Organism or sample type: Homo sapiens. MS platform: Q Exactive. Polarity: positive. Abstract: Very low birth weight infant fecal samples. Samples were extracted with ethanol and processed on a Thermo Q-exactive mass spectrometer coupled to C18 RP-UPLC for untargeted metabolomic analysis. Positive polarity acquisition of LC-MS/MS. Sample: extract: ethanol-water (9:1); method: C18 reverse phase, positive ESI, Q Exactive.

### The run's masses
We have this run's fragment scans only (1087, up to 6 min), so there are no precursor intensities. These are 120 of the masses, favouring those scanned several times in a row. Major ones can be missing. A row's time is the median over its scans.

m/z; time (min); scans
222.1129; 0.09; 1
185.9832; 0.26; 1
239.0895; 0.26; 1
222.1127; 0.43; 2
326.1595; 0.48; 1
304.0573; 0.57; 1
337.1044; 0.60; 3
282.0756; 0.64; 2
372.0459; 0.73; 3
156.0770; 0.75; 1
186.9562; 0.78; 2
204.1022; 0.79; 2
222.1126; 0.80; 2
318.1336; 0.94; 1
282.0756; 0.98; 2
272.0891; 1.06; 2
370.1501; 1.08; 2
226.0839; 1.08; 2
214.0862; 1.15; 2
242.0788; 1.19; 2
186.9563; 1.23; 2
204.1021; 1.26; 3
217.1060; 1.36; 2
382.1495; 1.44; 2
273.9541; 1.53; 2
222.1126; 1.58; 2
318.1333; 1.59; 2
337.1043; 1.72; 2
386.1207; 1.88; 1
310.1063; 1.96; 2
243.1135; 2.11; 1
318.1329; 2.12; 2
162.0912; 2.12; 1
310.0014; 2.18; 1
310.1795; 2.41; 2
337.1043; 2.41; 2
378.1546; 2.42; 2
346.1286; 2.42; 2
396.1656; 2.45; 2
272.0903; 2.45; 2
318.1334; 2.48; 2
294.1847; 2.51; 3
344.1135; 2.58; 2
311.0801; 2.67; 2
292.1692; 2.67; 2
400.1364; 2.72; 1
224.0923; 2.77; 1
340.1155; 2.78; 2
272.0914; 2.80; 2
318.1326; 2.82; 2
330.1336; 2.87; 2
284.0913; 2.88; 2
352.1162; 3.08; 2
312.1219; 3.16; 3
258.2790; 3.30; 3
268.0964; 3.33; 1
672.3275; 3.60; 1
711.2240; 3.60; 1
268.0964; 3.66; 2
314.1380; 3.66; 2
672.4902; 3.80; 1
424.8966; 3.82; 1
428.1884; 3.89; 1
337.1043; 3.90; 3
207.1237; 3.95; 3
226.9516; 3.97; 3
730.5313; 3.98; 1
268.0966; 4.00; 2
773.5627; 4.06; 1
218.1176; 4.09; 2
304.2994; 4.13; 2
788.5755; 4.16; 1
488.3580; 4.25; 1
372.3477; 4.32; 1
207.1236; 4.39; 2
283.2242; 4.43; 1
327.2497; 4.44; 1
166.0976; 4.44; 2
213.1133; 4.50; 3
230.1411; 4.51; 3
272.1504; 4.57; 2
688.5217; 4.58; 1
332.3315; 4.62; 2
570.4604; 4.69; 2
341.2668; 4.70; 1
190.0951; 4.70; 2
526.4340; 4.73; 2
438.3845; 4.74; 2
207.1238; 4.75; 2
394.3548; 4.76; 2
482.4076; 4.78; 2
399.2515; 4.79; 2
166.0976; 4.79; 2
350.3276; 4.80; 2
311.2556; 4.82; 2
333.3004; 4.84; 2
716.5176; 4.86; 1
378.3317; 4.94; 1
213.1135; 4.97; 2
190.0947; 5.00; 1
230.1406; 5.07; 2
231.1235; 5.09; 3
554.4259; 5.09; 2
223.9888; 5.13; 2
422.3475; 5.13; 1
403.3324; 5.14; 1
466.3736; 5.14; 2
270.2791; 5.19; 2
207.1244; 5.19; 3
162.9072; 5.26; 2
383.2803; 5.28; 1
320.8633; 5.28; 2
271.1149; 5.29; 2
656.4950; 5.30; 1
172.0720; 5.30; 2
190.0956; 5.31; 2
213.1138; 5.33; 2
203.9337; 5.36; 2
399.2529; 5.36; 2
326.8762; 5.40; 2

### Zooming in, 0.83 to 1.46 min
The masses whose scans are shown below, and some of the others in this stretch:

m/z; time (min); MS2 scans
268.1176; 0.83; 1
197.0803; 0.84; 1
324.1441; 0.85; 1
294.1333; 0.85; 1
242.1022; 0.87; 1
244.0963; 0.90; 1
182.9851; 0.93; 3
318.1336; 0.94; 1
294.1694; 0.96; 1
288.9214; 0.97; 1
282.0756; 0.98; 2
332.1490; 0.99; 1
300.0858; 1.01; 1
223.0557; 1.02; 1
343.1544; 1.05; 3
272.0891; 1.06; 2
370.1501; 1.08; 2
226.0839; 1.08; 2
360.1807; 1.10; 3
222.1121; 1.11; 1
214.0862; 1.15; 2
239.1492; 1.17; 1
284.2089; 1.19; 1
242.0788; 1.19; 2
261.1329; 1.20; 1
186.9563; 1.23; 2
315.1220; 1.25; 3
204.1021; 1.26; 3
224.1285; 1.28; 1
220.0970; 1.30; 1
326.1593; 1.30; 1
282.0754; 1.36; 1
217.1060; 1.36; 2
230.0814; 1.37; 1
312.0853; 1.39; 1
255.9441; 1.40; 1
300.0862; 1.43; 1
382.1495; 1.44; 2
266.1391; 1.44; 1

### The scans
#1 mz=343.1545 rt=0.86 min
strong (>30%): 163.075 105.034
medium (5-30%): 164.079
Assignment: [M+H]+ of C20H22O5; best candidate, uncertain: Di(propylene glycol) dibenzoate, CC(COCC(C)OC(=O)c1ccccc1)OC(=O)c1ccccc1. Estimated probability 0.61. Class: Benzene and substituted derivatives.
Possible structures for C20H22O5 [M+H]+ (probability):
Di(propylene glycol) dibenzoate, CC(COCC(C)OC(=O)c1ccccc1)OC(=O)c1ccccc1 0.61
2-(2-benzoyloxypropoxy)propyl benzoate, CC(COC(=O)c1ccccc1)OCC(C)OC(=O)c1ccccc1 0.11
3-(3-benzoyloxypropoxy)propyl benzoate, O=C(OCCCOCCCOC(=O)c1ccccc1)c1ccccc1 0.10
2-(1-benzoyloxypropan-2-yloxy)propyl benzoate, CC(COC(=O)c1ccccc1)OC(C)COC(=O)c1ccccc1 0.09
none of these 0.09
Peaks:
105.034 C7H5O+
163.075 C10H11O2+

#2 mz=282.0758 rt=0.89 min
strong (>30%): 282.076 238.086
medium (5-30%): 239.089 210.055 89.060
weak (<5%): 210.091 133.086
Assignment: Tentative composition C16H12NO4+. Estimated probability 0.63.
Peaks:
210.055 C13H8NO2+ (C3H4O2 lost)
210.091 C14H12NO+ (C2O3 lost)
238.086 C15H12NO2+ (CO2 lost)
282.076 C16H12NO4+ (precursor)

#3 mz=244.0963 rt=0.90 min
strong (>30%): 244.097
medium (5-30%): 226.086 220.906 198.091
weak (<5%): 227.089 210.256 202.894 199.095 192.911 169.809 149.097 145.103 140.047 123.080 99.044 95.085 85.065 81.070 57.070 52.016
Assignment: Likely formula C14H13NO3 ([M+H]+, ion C14H14NO3+). Estimated probability 0.77.
Peaks:
57.070 C4H9+
81.070 C6H9+
85.065 C5H9O+
99.044 C5H7O2+
123.080 C8H11O+
140.047 C7H8O3+•
198.091 C13H12NO+ (CH2O2 lost)
226.086 C14H12NO2+ (H2O lost)
244.097 C14H14NO3+ (precursor)

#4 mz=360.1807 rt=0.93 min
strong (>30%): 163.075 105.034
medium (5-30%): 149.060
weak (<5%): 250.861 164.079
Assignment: [M+NH4]+ of C20H22O5; best candidate, uncertain: Di(propylene glycol) dibenzoate, CC(COCC(C)OC(=O)c1ccccc1)OC(=O)c1ccccc1. Estimated probability 0.61.
Possible structures for C20H22O5 [M+NH4]+ (probability):
Di(propylene glycol) dibenzoate, CC(COCC(C)OC(=O)c1ccccc1)OC(=O)c1ccccc1 0.61
2-(2-benzoyloxypropoxy)propyl benzoate, CC(COC(=O)c1ccccc1)OCC(C)OC(=O)c1ccccc1 0.14
2-(1-benzoyloxypropan-2-yloxy)propyl benzoate, CC(COC(=O)c1ccccc1)OC(C)COC(=O)c1ccccc1 0.06
3-(3-benzoyloxypropoxy)propyl benzoate, O=C(OCCCOCCCOC(=O)c1ccccc1)c1ccccc1 0.04
none of these 0.15
Peaks:
105.034 C7H5O+
149.060 C9H9O2+
163.075 C10H11O2+

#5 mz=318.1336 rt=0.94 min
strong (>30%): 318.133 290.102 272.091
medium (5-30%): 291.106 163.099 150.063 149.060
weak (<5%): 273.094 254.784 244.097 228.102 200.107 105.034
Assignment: Likely formula C17H19NO5 ([M+H]+, ion C17H20NO5+). Estimated probability 0.86.
Peaks:
105.034 C7H5O+
149.060 C9H9O2+
163.099 C10H13NO+•
200.107 C13H14NO+
228.102 C14H14NO2+ (C3H6O3 lost)
244.097 C14H14NO3+ (C3H6O2 lost)
272.091 C15H14NO4+ (C2H6O lost)
290.102 C15H16NO5+ (C2H4 lost)
318.133 C17H20NO5+ (precursor)

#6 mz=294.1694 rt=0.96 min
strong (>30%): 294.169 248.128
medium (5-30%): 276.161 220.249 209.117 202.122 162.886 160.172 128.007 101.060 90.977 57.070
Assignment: Tentative composition C16H24NO4+. Estimated probability 0.52.
Peaks:
57.070 C4H9+
101.060 C5H9O2+
202.122 C13H16NO+ (C3H8O3 lost)
209.117 C12H17O3+ (C4H7NO lost)
248.128 C14H18NO3+ (C2H6O lost)
276.161 C16H22NO3+ (H2O lost)
294.169 C16H24NO4+ (precursor)

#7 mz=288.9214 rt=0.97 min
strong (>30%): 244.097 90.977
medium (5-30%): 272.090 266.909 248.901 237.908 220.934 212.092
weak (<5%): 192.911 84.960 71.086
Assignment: Reads as inorganic or metal-containing ion. This scan alone may not settle the call. Estimated probability 0.76.

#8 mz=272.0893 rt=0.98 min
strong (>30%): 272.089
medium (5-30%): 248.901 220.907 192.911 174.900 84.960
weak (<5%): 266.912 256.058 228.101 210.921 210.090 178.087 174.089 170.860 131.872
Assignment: Reads as inorganic or metal-containing ion. Estimated probability 0.80.

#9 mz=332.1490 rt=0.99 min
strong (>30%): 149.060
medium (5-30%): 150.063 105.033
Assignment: [M+NH4]+ of C18H18O5; probably Diethylene glycol dibenzoate, O=C(OCCOCCOC(=O)c1ccccc1)c1ccccc1 or a near isomer. Estimated probability 0.89.
Possible structures for C18H18O5 [M+NH4]+ (probability):
Diethylene glycol dibenzoate, O=C(OCCOCCOC(=O)c1ccccc1)c1ccccc1 0.49
none of these 0.51
Peaks:
105.033 C7H5O+
149.060 C9H9O2+

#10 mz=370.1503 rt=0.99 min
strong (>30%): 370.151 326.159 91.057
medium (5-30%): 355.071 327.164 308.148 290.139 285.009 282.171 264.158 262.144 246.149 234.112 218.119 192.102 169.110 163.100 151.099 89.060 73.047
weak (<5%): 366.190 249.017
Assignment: Losses from the precursor: CO2 to 326.159. Small ions: 89.060 C4H9O2+.

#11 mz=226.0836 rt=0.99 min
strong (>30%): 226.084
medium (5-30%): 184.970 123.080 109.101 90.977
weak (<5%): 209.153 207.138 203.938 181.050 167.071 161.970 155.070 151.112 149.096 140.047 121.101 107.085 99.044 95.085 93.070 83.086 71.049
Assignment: Tentative composition C12H13NNaO2+. This ion alone may not settle the call.

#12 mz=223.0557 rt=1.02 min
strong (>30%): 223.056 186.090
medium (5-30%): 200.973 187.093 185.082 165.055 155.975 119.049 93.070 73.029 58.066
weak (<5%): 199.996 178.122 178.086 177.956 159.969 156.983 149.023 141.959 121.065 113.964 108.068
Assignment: Small ions: 93.070 C7H9+, 58.066 C3H8N+.

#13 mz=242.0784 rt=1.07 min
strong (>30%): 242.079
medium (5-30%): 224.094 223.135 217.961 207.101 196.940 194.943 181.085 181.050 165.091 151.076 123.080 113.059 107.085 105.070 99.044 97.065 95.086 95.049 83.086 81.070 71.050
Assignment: Tentative composition C12H13NNaO3+. This ion alone may not settle the call. Estimated probability 0.86.
Peaks:
71.050 C4H7O+
81.070 C6H9+
83.086 C6H11+
95.049 C6H7O+
95.086 C7H11+
97.065 C6H9O+
99.044 C5H7O2+
105.070 C8H9+
107.085 C8H11+
113.059 C6H9O2+
123.080 C8H11O+
151.076 C9H11O2+ (C3H2NNaO lost)
165.091 C10H13O2+ (C2NNaO lost)
181.050 C10H8NNaO+•
242.079 C12H13NNaO3+ (precursor)

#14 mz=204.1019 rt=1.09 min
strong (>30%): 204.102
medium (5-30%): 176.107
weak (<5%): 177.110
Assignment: Tentative composition C12H14NO2+. Estimated probability 0.87.
Peaks:
176.107 C11H14NO+ (CO lost)
204.102 C12H14NO2+ (precursor)

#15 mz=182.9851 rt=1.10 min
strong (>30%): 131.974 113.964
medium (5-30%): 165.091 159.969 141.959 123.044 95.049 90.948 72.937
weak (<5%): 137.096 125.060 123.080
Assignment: Reads as inorganic or metal-containing ion. Estimated probability 0.80.

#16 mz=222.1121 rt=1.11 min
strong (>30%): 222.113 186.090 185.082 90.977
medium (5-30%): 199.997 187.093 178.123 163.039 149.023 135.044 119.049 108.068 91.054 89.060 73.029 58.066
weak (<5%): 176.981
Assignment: Tentative composition C12H16NO3+.

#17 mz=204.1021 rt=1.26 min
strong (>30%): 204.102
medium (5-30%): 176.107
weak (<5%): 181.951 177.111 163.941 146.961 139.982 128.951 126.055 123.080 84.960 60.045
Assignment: Tentative composition C12H14NO2+. Estimated probability 0.67.
Peaks:
60.045 C2H6NO+
123.080 C8H11O+ (C4H3NO lost)
126.055 C6H8NO2+ (C6H6 lost)
176.107 C11H14NO+ (CO lost)
204.102 C12H14NO2+ (precursor)

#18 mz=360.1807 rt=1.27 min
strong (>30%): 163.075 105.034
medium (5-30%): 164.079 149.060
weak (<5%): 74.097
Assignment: [M+NH4]+ of C20H22O5; best candidate, uncertain: Di(propylene glycol) dibenzoate, CC(COCC(C)OC(=O)c1ccccc1)OC(=O)c1ccccc1. Estimated probability 0.61.
Possible structures for C20H22O5 [M+NH4]+ (probability):
Di(propylene glycol) dibenzoate, CC(COCC(C)OC(=O)c1ccccc1)OC(=O)c1ccccc1 0.61
2-(2-benzoyloxypropoxy)propyl benzoate, CC(COC(=O)c1ccccc1)OCC(C)OC(=O)c1ccccc1 0.14
2-(1-benzoyloxypropan-2-yloxy)propyl benzoate, CC(COC(=O)c1ccccc1)OC(C)COC(=O)c1ccccc1 0.06
3-(3-benzoyloxypropoxy)propyl benzoate, O=C(OCCCOCCCOC(=O)c1ccccc1)c1ccccc1 0.04
none of these 0.15
Peaks:
105.034 C7H5O+
149.060 C9H9O2+
163.075 C10H11O2+

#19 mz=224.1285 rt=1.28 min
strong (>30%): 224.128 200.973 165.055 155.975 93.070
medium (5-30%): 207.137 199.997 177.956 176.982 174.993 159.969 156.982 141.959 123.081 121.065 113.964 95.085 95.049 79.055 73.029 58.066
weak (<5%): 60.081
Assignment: Composition C12H18NO3+; not identified further. This scan alone may not settle the call.

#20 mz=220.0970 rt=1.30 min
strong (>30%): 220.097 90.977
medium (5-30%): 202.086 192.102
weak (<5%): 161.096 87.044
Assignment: Tentative composition C12H14NO3+. This scan alone may not settle the call.

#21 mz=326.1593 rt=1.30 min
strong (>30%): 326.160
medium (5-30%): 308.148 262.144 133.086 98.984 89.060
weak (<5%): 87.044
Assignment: Likely formula C16H23NO6 ([M+H]+, ion C16H24NO6+). Estimated probability 0.84.
Peaks:
87.044 C4H7O2+
89.060 C4H9O2+
133.086 C6H13O3+
262.144 C15H20NO3+ (CH2O2 + H2O lost)
308.148 C16H22NO5+ (H2O lost)
326.160 C16H24NO6+ (precursor)

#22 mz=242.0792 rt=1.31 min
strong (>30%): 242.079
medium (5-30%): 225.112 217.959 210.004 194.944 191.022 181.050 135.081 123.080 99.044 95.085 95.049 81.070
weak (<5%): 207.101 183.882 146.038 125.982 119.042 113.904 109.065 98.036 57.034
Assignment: Tentative composition C12H13NNaO3+. This ion alone may not settle the call. Estimated probability 0.72.
Peaks:
57.034 C3H5O+
81.070 C6H9+
95.049 C6H7O+
95.085 C7H11+
99.044 C5H7O2+
109.065 C7H9O+
123.080 C8H11O+
135.081 C9H11O+
181.050 C10H8NNaO+•
242.079 C12H13NNaO3+ (precursor)

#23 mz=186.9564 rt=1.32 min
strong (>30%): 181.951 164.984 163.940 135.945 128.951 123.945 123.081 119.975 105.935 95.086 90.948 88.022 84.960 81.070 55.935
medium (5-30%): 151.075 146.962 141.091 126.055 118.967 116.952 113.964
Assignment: Reads as inorganic or metal-containing ion. Estimated probability 0.80.

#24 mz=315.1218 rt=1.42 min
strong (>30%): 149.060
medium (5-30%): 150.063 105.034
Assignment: [M+H]+ of C18H18O5, probably Diethylene glycol dibenzoate, O=C(OCCOCCOC(=O)c1ccccc1)c1ccccc1. Estimated probability 0.84.
Possible structures for C18H18O5 [M+H]+ (probability):
Diethylene glycol dibenzoate, O=C(OCCOCCOC(=O)c1ccccc1)c1ccccc1 0.84
none of these 0.16
Peaks:
105.034 C7H5O+ benzoyl
149.060 C9H9O2+ (piece *CCOC(=O)c1ccccc1)

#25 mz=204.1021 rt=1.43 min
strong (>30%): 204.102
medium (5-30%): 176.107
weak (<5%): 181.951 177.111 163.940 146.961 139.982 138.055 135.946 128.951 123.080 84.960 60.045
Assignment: Tentative composition C12H14NO2+. Estimated probability 0.67.
Peaks:
60.045 C2H6NO+
123.080 C8H11O+ (C4H3NO lost)
138.055 C7H8NO2+ (C5H6 lost)
176.107 C11H14NO+ (CO lost)
204.102 C12H14NO2+ (precursor)

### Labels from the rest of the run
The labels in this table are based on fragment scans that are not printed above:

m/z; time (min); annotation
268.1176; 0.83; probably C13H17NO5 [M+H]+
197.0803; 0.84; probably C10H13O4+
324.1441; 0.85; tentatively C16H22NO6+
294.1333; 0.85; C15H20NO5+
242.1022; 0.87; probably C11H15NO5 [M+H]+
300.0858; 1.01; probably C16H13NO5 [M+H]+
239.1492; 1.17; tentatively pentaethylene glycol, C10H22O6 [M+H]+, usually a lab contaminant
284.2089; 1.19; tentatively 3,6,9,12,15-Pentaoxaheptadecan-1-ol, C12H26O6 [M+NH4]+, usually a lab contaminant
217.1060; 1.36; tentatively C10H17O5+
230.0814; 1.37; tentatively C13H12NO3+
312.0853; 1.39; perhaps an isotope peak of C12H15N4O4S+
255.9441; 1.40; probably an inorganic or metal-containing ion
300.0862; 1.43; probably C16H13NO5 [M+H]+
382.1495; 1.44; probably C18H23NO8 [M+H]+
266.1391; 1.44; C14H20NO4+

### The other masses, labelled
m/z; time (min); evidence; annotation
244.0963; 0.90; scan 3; probably C14H13NO3 [M+H]+
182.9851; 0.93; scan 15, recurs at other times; probably an inorganic or metal-containing ion (perhaps background, or a peak's tail)
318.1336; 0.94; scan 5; probably C17H19NO5 [M+H]+
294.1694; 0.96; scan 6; tentatively C16H24NO4+
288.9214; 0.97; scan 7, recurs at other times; probably an inorganic or metal-containing ion (perhaps background, or a peak's tail)
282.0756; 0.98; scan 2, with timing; probably [M+H-H2O]+ of the molecule that gives 300.0858 (C16H13NO5)
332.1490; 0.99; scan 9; likely Diethylene glycol dibenzoate or an isomer, C18H18O5 [M+NH4]+, usually a lab contaminant
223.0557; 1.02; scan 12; unknown
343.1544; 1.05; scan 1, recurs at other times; tentatively Di(propylene glycol) dibenzoate, C20H22O5 [M+H]+, usually a lab contaminant (perhaps background, or a peak's tail)
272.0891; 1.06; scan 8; probably an inorganic or metal-containing ion
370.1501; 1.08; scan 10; unknown
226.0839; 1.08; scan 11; tentatively C12H13NNaO2+
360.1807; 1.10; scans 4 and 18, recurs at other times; tentatively Di(propylene glycol) dibenzoate, C20H22O5 [M+NH4]+, usually a lab contaminant (perhaps background, or a peak's tail)
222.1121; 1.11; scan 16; tentatively C12H16NO3+
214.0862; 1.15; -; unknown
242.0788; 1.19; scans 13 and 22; tentatively C12H13NNaO3+
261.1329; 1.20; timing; probably [M+Na]+ of the molecule that gives 239.1492 (tentatively pentaethylene glycol), usually a lab contaminant
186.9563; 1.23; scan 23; probably an inorganic or metal-containing ion
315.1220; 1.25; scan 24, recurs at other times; likely Diethylene glycol dibenzoate, C18H18O5 [M+H]+, usually a lab contaminant (perhaps background, or a peak's tail)
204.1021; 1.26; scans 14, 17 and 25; tentatively C12H14NO2+
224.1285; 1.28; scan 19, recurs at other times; probably C12H18NO3+ (perhaps background, or a peak's tail)
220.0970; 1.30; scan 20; tentatively C12H14NO3+
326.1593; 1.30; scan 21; probably C16H23NO6 [M+H]+
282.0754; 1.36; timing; probably [M+H-H2O]+ of the molecule that gives 300.0862 (C16H13NO5)

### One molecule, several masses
- At 1.01 min, 2 masses probably come from one molecule, C16H13NO5: 300.0858 [M+H]+ and 282.0756 [M+H-H2O]+.
- At 1.17 min, 2 masses probably come from one molecule, tentatively pentaethylene glycol (C10H22O6), usually a lab contaminant: 239.1492 [M+H]+ and 261.1329 [M+Na]+.
- At 1.43 min, 2 masses probably come from one molecule, C16H13NO5: 300.0862 [M+H]+ and 282.0754 [M+H-H2O]+.